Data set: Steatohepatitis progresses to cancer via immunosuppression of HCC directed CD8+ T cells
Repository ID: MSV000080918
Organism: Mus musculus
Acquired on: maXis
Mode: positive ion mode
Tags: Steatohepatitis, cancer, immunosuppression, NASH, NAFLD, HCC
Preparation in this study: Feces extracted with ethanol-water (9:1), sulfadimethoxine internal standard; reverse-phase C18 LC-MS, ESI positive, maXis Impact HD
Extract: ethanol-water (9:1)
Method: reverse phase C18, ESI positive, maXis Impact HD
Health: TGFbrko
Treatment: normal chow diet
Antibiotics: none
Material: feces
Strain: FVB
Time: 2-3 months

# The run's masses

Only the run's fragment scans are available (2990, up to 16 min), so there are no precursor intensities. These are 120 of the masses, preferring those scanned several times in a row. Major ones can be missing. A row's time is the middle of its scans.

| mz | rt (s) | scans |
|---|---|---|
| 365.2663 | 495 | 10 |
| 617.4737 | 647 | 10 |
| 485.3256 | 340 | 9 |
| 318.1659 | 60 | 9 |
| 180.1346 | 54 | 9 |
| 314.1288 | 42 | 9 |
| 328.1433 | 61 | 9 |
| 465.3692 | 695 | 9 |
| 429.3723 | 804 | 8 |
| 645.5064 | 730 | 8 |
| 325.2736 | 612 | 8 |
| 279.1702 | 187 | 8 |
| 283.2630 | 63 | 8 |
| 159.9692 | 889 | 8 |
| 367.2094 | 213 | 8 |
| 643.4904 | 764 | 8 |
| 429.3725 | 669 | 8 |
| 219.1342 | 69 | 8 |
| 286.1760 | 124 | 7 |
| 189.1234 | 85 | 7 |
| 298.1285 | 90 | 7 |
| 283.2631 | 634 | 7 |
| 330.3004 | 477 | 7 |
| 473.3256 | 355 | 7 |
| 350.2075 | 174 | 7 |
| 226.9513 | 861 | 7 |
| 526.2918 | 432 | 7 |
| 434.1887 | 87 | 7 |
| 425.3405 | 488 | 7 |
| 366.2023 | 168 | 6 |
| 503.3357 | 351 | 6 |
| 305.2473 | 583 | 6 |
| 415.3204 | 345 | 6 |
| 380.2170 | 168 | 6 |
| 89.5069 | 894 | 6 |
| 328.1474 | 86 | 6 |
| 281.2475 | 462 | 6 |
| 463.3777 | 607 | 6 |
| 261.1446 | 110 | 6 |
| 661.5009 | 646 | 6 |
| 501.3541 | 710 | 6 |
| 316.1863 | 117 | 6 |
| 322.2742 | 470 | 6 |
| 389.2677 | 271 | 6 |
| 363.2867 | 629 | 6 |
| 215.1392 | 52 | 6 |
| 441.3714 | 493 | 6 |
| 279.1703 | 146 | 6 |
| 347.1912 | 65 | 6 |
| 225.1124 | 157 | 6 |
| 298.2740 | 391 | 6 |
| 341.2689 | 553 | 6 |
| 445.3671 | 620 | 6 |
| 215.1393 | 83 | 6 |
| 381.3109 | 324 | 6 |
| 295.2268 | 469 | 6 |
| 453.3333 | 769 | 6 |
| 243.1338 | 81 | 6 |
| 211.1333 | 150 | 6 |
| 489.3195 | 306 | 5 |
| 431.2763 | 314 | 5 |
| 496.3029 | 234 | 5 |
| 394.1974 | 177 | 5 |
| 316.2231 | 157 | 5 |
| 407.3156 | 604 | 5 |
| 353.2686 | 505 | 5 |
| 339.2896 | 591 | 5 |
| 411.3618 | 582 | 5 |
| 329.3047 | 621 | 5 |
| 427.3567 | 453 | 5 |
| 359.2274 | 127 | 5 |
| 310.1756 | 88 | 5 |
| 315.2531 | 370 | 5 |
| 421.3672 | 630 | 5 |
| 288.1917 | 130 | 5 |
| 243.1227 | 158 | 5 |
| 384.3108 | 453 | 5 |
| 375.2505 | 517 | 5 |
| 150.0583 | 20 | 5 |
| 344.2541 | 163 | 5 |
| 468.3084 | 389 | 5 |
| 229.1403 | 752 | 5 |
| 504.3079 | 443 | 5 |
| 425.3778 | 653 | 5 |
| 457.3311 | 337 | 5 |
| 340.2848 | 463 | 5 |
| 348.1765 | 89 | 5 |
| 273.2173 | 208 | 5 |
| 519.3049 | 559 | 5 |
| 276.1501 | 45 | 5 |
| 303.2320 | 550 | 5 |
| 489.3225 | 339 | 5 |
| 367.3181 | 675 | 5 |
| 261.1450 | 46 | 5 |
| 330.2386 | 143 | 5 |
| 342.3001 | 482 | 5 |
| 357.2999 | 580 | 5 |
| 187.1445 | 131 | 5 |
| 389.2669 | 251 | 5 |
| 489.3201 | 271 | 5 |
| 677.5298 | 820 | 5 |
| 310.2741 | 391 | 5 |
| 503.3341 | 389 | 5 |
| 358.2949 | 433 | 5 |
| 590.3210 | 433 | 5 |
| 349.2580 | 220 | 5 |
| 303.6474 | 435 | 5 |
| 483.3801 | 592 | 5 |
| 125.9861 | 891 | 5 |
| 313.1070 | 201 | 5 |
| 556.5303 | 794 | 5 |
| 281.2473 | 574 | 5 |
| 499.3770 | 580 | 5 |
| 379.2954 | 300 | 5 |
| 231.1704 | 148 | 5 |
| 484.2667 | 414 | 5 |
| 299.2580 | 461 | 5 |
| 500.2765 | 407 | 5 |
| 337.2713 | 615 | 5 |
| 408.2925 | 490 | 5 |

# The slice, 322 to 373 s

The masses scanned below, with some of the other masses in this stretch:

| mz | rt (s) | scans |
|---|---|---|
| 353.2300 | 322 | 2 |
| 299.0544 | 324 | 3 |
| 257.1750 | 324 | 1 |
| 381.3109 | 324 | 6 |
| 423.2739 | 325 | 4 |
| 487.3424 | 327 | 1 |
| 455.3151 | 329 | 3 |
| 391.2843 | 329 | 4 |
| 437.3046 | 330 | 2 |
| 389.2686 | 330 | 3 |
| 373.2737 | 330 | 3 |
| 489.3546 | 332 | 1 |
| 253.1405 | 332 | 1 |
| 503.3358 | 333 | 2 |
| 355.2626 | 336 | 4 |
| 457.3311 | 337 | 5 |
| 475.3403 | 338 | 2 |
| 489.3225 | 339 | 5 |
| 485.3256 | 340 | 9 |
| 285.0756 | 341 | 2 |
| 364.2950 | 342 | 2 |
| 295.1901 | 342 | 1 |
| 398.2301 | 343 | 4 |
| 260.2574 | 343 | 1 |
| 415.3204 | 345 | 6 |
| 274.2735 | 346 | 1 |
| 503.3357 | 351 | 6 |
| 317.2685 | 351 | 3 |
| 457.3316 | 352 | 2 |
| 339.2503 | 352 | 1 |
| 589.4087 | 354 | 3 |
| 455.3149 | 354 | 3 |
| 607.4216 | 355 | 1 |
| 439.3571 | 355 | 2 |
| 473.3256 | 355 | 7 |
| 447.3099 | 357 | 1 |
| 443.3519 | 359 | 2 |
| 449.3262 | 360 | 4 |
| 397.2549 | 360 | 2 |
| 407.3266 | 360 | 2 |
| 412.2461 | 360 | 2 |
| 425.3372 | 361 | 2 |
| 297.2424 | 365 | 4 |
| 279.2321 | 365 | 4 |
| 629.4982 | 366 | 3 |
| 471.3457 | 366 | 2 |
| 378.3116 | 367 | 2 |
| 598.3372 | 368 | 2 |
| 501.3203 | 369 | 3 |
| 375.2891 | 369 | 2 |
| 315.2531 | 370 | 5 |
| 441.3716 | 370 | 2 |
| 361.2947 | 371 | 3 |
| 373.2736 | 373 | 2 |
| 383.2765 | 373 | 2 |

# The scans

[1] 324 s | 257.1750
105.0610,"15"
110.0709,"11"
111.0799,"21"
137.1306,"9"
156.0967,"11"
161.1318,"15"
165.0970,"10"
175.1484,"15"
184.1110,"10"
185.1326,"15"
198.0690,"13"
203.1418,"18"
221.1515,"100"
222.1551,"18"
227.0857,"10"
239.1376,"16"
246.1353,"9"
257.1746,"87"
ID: Low-mass fragments fit 110.0709 C5H8N3+. Formula: undetermined. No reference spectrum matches.

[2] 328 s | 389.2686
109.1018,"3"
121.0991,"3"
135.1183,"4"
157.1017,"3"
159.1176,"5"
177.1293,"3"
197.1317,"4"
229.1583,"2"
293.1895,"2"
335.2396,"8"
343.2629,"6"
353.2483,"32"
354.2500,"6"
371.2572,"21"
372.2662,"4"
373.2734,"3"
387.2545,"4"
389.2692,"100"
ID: Ion formula C24H37O4+; adduct and structure open. Confidence 1.00. Likely class: Steroids and steroid derivatives.
Annotated peaks:
109.1018 C8H13+
157.1017 C12H13+
159.1176 C12H15+
197.1317 C15H17+
229.1583 C16H21O+
293.1895 C21H25O+
343.2629 C23H35O2+ (CH2O2 lost)
353.2483 C24H33O2+ (2 H2O lost)
371.2572 C24H35O3+ (H2O lost)
372.2662 C24H36O3+•
389.2692 precursor

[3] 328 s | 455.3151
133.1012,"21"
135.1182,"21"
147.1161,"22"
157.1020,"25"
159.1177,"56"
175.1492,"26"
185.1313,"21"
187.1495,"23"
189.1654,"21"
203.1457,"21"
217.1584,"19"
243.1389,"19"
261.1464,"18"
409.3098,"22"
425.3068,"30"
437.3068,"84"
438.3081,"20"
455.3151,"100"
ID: Ion formula C29H43O4+; adduct and structure open. Confidence 1.00.
Annotated peaks:
133.1012 C10H13+
147.1161 C11H15+
157.1020 C12H13+
159.1177 C12H15+
175.1492 C13H19+
217.1584 C15H21O+
243.1389 C16H19O2+
409.3098 C28H41O2+ (CH2O2 lost)
425.3068 C28H41O3+ (CH2O lost)
437.3068 C29H41O3+ (H2O lost)
455.3151 precursor

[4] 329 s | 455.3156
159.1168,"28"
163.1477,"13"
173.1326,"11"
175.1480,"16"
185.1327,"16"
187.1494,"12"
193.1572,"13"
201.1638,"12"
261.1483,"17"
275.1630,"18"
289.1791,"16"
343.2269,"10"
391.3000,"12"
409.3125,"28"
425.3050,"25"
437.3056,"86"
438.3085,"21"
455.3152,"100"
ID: Ion formula C29H43O4+; adduct and structure open. Confidence 1.00.
Annotated peaks:
159.1168 C12H15+
163.1477 C12H19+
173.1326 C13H17+
175.1480 C13H19+
185.1327 C14H17+
201.1638 C15H21+
261.1483 C16H21O3+
275.1630 C17H23O3+
289.1791 C18H25O3+
343.2269 C22H31O3+
391.3000 C28H39O+ (CH2O2 + H2O lost)
409.3125 C28H41O2+ (CH2O2 lost)
425.3050 C28H41O3+ (CH2O lost)
437.3056 C29H41O3+ (H2O lost)
455.3152 precursor

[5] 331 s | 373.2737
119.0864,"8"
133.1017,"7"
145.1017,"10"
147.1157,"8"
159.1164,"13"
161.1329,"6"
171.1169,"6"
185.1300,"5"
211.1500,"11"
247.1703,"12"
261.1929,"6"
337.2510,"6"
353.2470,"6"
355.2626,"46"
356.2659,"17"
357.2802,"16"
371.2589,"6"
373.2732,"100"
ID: Ion formula C24H37O3+; adduct and structure open. Confidence 1.00. Likely class: Steroids and steroid derivatives.
Annotated peaks:
119.0864 C9H11+
133.1017 C10H13+
145.1017 C11H13+
159.1164 C12H15+
161.1329 C12H17+
171.1169 C13H15+
247.1703 C16H23O2+
337.2510 C24H33O+ (2 H2O lost)
355.2626 C24H35O2+ (H2O lost)
373.2732 precursor

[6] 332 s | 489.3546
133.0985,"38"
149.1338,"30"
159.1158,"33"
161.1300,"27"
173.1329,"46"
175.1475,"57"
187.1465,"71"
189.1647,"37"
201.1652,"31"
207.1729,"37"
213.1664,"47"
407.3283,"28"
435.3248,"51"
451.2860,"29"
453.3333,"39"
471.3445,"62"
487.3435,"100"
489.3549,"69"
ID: Tentative composition C30H49O5+. A better scan would help confirm this.

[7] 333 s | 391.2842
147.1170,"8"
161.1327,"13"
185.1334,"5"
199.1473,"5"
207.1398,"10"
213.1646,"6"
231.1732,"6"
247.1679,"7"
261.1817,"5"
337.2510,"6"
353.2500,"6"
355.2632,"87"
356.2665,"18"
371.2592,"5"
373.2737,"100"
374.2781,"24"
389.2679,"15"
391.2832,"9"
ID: Tentative: cholic acid (C24H40O5, [M+H-H2O]+), CC12C(O)CC3C(C(O)CC4CC(O)CCC43C)C1CCC2C(C)CCC(=O)O, or a close isomer.
Annotated peaks:
147.1170 C11H15+
161.1327 C12H17+
185.1334 C14H17+
199.1473 C15H19+
213.1646 C16H21+
337.2510 C24H33O+ (3 H2O lost)
355.2632 C24H35O2+ (2 H2O lost)
373.2737 C24H37O3+ (H2O lost)
391.2832 precursor

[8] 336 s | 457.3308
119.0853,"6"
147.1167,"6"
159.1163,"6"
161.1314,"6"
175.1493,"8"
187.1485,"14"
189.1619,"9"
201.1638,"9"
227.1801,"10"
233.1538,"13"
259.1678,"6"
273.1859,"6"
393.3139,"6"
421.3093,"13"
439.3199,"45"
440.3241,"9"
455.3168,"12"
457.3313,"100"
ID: Ion formula C29H45O4+; adduct and structure open. Confidence 1.00.
Annotated peaks:
119.0853 C9H11+
147.1167 C11H15+
159.1163 C12H15+
187.1485 C14H19+
201.1638 C15H21+
227.1801 C17H23+
233.1538 C15H21O2+
273.1859 C18H25O2+
393.3139 C28H41O+ (CH2O2 + H2O lost)
421.3093 C29H41O2+ (2 H2O lost)
439.3199 C29H43O3+ (H2O lost)
457.3313 precursor

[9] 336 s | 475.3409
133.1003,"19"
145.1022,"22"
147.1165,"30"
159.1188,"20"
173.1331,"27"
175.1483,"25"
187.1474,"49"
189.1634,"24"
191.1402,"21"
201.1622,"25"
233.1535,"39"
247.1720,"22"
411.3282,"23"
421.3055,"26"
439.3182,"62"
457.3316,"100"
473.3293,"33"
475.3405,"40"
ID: Likely formula C29H46O5 ([M+H]+, ion C29H47O5+). Confidence 0.95.
Annotated peaks:
133.1003 C10H13+
147.1165 C11H15+
173.1331 C13H17+
175.1483 C13H19+
187.1474 C14H19+
189.1634 C14H21+
233.1535 C15H21O2+
411.3282 C28H43O2+ (CH2O2 + H2O lost)
457.3316 C29H45O4+ (H2O lost)
475.3405 precursor

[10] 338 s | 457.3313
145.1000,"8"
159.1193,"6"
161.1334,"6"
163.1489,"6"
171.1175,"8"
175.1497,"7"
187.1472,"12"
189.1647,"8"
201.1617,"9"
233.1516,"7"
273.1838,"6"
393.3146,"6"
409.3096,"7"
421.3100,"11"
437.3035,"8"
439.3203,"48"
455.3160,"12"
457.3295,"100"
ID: Elutes with scan 9, and together they fit one molecule, C29H46O5, as [M+H]+ there and [M+H-H2O]+ here. So this ion is probably C29H45O4+.
Annotated peaks:
161.1334 C12H17+
163.1489 C12H19+
171.1175 C13H15+
187.1472 C14H19+
189.1647 C14H21+
273.1838 C18H25O2+
393.3146 C28H41O+ (CH2O2 + H2O lost)
409.3096 C28H41O2+ (CH4O2 lost)
421.3100 C29H41O2+ (2 H2O lost)
439.3203 C29H43O3+ (H2O lost)
457.3295 precursor

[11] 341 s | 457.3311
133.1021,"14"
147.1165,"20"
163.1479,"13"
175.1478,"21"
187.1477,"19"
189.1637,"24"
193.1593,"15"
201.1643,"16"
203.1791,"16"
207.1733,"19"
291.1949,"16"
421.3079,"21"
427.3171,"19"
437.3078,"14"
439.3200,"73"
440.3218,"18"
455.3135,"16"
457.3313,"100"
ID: Comes out with scan 9, and the two masses fit one molecule, C29H46O5, as [M+H]+ there and [M+H-H2O]+ here. So this ion is probably C29H45O4+.
Annotated peaks:
133.1021 C10H13+
147.1165 C11H15+
163.1479 C12H19+
175.1478 C13H19+
187.1477 C14H19+
189.1637 C14H21+
193.1593 C13H21O+
201.1643 C15H21+
203.1791 C15H23+
207.1733 C14H23O+
291.1949 C18H27O3+
439.3200 C29H43O3+ (H2O lost)
457.3313 precursor

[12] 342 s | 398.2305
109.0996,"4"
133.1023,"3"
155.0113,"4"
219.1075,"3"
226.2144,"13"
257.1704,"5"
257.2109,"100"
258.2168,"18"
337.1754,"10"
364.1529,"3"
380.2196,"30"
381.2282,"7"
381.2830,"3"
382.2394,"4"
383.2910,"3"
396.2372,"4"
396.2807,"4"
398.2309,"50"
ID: Level 3: LPE 12:0 | C17H36NO7P | [M+H]+.
Annotated peaks:
257.2109 C15H29O3+
380.2196 C17H35NO6P+ (H2O lost)
398.2309 precursor

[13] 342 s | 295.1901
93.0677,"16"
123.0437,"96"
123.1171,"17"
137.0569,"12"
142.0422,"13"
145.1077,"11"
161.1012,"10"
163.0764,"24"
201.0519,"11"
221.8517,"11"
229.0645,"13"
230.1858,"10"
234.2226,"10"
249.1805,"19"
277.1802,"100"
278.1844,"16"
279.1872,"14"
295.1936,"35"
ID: Likely formula C17H26O4 ([M+H]+, ion C17H27O4+). Confidence 0.73.
Chance of each structure for C17H26O4 [M+H]+:
0.10 2-decyl-4,6-dihydroxybenzoic acid, CCCCCCCCCCc1cc(O)cc(O)c1C(=O)O
0.05 11-(3,4-dihydroxyphenyl)undecanoic acid, O=C(O)CCCCCCCCCCc1ccc(O)c(O)c1
0.03 11-(2,5-dihydroxyphenyl)undecanoic acid, O=C(O)CCCCCCCCCCc1cc(O)ccc1O
0.82 other
Annotated peaks:
123.0437 C7H7O2+
123.1171 C9H15+
142.0422 C10H6O+•
163.0764 C10H11O2+
277.1802 C17H25O3+ (H2O lost)
295.1936 precursor

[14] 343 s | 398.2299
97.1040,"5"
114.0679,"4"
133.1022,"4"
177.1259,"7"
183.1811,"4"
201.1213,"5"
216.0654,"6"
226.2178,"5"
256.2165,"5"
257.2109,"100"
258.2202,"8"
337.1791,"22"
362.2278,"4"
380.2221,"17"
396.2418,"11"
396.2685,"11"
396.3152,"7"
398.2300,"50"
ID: lysophosphatidylethanolamine; LPE 12:0; C17H36NO7P; [M+H]+.
Annotated peaks:
226.2178 C14H28NO+
257.2109 C15H29O3+
337.1791 C15H30O6P+ (C2H7NO lost)
398.2300 precursor

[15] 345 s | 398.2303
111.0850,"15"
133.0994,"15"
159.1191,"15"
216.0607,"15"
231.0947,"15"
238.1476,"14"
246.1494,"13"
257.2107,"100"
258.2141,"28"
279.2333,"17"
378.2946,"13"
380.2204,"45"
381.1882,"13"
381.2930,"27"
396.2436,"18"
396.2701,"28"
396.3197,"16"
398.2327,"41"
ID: [M+H]+ of LPE 12:0, C17H36NO7P (rule-based lipid annotation). The spectrum gives chain length, not branching or attachment site.
Annotated peaks:
246.1494 C15H20NO2+
257.2107 C15H29O3+
380.2204 C17H35NO6P+ (H2O lost)
398.2327 precursor

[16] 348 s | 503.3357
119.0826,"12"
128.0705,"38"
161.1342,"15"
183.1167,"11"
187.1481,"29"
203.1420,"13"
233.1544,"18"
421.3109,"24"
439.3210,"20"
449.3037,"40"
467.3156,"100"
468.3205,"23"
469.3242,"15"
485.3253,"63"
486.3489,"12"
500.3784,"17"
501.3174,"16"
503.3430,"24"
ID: Ion formula C30H47O6+; adduct and structure open. Confidence 0.99.
Annotated peaks:
183.1167 C14H15+
187.1481 C14H19+
203.1420 C14H19O+
233.1544 C15H21O2+
421.3109 C29H41O2+
439.3210 C29H43O3+ (CH2O2 + H2O lost)
449.3037 C30H41O3+ (3 H2O lost)
467.3156 C30H43O4+ (2 H2O lost)
485.3253 C30H45O5+ (H2O lost)

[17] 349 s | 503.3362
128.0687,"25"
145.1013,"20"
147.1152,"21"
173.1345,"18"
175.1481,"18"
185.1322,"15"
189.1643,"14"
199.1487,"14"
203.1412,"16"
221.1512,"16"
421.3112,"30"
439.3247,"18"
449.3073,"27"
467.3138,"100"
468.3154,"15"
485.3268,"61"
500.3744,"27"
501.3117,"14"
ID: Ion formula C30H47O6+; adduct and structure open. Confidence 0.99.
Annotated peaks:
145.1013 C11H13+
175.1481 C13H19+
185.1322 C14H17+
189.1643 C14H21+
199.1487 C15H19+
421.3112 C29H41O2+
449.3073 C30H41O3+ (3 H2O lost)
467.3138 C30H43O4+ (2 H2O lost)
485.3268 C30H45O5+ (H2O lost)

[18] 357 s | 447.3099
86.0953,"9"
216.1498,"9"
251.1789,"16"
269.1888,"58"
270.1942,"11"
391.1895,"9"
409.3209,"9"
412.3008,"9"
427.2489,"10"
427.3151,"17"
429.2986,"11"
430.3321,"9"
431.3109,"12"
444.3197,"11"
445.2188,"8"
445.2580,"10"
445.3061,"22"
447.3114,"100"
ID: Mass differences fit H2O to 429.2986. Formula: undetermined. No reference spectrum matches.

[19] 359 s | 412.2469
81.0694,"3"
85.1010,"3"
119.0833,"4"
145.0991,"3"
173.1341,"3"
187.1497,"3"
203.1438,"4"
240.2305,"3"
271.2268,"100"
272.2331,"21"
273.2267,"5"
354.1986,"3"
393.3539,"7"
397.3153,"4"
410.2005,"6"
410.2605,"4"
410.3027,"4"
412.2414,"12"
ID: Lipid: LPE 13:0 (C18H38NO7P, [M+H]+). Branching and the place of the chain on the backbone are not determined.
Annotated peaks:
271.2268 C16H31O3+
412.2414 precursor

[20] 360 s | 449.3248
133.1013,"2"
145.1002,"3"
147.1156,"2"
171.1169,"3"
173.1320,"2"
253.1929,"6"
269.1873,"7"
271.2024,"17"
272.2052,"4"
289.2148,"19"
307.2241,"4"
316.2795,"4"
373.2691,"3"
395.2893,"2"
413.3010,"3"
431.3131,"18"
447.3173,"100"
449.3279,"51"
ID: Tentative composition C27H45O5+.

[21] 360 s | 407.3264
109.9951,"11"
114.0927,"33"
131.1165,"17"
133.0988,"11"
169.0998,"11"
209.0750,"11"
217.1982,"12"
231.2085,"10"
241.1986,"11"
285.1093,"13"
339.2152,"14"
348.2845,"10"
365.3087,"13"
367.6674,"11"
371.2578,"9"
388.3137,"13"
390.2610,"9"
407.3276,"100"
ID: Tentative composition C24H43N2O3+. A better scan would help confirm this.

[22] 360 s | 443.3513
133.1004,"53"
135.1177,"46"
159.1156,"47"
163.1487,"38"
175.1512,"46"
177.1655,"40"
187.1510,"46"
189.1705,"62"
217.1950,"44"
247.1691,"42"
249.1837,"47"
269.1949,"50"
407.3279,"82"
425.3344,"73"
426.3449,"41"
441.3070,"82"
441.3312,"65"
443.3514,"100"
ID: Tentative composition C29H47O3+.

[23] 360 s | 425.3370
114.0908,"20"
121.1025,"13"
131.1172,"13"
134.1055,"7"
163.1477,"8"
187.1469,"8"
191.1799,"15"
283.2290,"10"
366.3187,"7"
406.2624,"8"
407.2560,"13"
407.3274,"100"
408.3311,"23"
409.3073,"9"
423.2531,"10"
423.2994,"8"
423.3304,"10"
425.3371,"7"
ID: Tentative composition C24H45N2O4+. Confidence 0.84.
Annotated peaks:
114.0908 C6H12NO+
131.1172 C6H15N2O+
163.1477 C12H19+
191.1799 C14H23+
407.3274 C24H43N2O3+ (H2O lost)
409.3073 C23H41N2O4+ (CH4 lost)
425.3371 precursor

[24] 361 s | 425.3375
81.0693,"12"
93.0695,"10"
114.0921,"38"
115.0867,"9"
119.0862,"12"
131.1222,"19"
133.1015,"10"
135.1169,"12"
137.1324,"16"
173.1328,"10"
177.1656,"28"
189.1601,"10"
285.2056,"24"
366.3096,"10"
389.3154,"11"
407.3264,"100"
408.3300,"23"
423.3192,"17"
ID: Tentative composition C24H45N2O4+. Confidence 0.88.
Annotated peaks:
81.0693 C6H9+
93.0695 C7H9+
114.0921 C6H12NO+
115.0867 C5H11N2O+
119.0862 C9H11+
133.1015 C10H13+
135.1169 C10H15+
137.1324 C10H17+
173.1328 C13H17+
189.1601 C9H21N2O2+
285.2056 C16H29O4+
389.3154 C24H41N2O2+ (2 H2O lost)
407.3264 C24H43N2O3+ (H2O lost)

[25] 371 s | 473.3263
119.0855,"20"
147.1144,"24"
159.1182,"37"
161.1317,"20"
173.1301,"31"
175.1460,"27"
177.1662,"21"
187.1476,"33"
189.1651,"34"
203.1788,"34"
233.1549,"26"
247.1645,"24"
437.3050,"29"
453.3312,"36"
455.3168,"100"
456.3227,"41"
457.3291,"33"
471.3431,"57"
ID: Ion formula C29H45O5+; adduct and structure open.

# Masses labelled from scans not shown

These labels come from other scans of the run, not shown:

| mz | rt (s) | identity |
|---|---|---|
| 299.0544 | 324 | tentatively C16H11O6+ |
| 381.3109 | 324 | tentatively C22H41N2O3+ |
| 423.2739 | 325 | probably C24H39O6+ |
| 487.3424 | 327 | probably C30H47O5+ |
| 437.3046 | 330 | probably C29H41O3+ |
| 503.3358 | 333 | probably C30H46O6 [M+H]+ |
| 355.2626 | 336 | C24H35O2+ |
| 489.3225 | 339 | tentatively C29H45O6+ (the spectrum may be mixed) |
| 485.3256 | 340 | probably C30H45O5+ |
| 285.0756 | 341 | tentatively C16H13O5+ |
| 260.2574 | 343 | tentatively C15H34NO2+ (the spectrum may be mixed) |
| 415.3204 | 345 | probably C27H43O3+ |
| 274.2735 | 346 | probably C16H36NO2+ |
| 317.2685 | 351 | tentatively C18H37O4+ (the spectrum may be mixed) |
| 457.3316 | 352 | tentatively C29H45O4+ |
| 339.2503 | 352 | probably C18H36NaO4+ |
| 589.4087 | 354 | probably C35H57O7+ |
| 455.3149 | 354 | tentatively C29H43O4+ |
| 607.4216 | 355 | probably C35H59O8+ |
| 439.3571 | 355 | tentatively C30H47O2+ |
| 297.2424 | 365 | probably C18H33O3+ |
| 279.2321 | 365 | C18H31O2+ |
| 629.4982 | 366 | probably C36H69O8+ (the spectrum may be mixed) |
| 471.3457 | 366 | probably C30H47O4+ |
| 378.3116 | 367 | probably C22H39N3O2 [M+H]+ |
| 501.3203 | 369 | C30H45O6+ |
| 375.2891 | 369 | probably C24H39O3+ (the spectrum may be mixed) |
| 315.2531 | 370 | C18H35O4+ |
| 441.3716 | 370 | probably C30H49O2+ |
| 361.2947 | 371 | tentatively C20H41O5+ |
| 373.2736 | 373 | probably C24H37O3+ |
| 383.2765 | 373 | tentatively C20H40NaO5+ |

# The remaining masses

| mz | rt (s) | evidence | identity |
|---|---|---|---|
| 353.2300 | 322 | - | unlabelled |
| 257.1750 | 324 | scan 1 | unlabelled |
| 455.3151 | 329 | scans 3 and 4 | C29H43O4+ |
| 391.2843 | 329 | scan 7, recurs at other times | tentatively cholic acid or an isomer, C24H40O5 [M+H-H2O]+ (perhaps background, or a peak's tail) |
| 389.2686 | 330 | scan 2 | C24H37O4+ |
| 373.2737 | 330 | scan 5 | C24H37O3+ |
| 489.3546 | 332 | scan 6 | tentatively C30H49O5+ |
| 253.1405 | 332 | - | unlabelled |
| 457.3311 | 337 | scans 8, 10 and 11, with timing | probably [M+H-H2O]+ of the molecule that gives 475.3403 (C29H46O5) |
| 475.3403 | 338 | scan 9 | probably C29H46O5 [M+H]+ |
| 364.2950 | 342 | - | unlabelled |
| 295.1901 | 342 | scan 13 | probably C17H26O4 [M+H]+ |
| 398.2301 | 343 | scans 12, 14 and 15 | LPE 12:0, C17H36NO7P [M+H]+ |
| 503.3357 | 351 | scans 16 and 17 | C30H47O6+ |
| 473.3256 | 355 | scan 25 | probably C29H45O5+ |
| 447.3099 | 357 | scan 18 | unlabelled |
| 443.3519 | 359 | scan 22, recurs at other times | tentatively C29H47O3+ (perhaps background, or a peak's tail) |
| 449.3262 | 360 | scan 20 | tentatively C27H45O5+ |
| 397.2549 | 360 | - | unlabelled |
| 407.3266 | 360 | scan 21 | tentatively C24H43N2O3+ |
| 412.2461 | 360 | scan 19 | LPE 13:0, C18H38NO7P [M+H]+ |
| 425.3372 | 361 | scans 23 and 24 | tentatively C24H45N2O4+ |
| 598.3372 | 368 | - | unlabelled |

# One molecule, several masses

- At 338 s, 2 masses probably come from one molecule, C29H46O5: 475.3403 [M+H]+ and 457.3311 [M+H-H2O]+.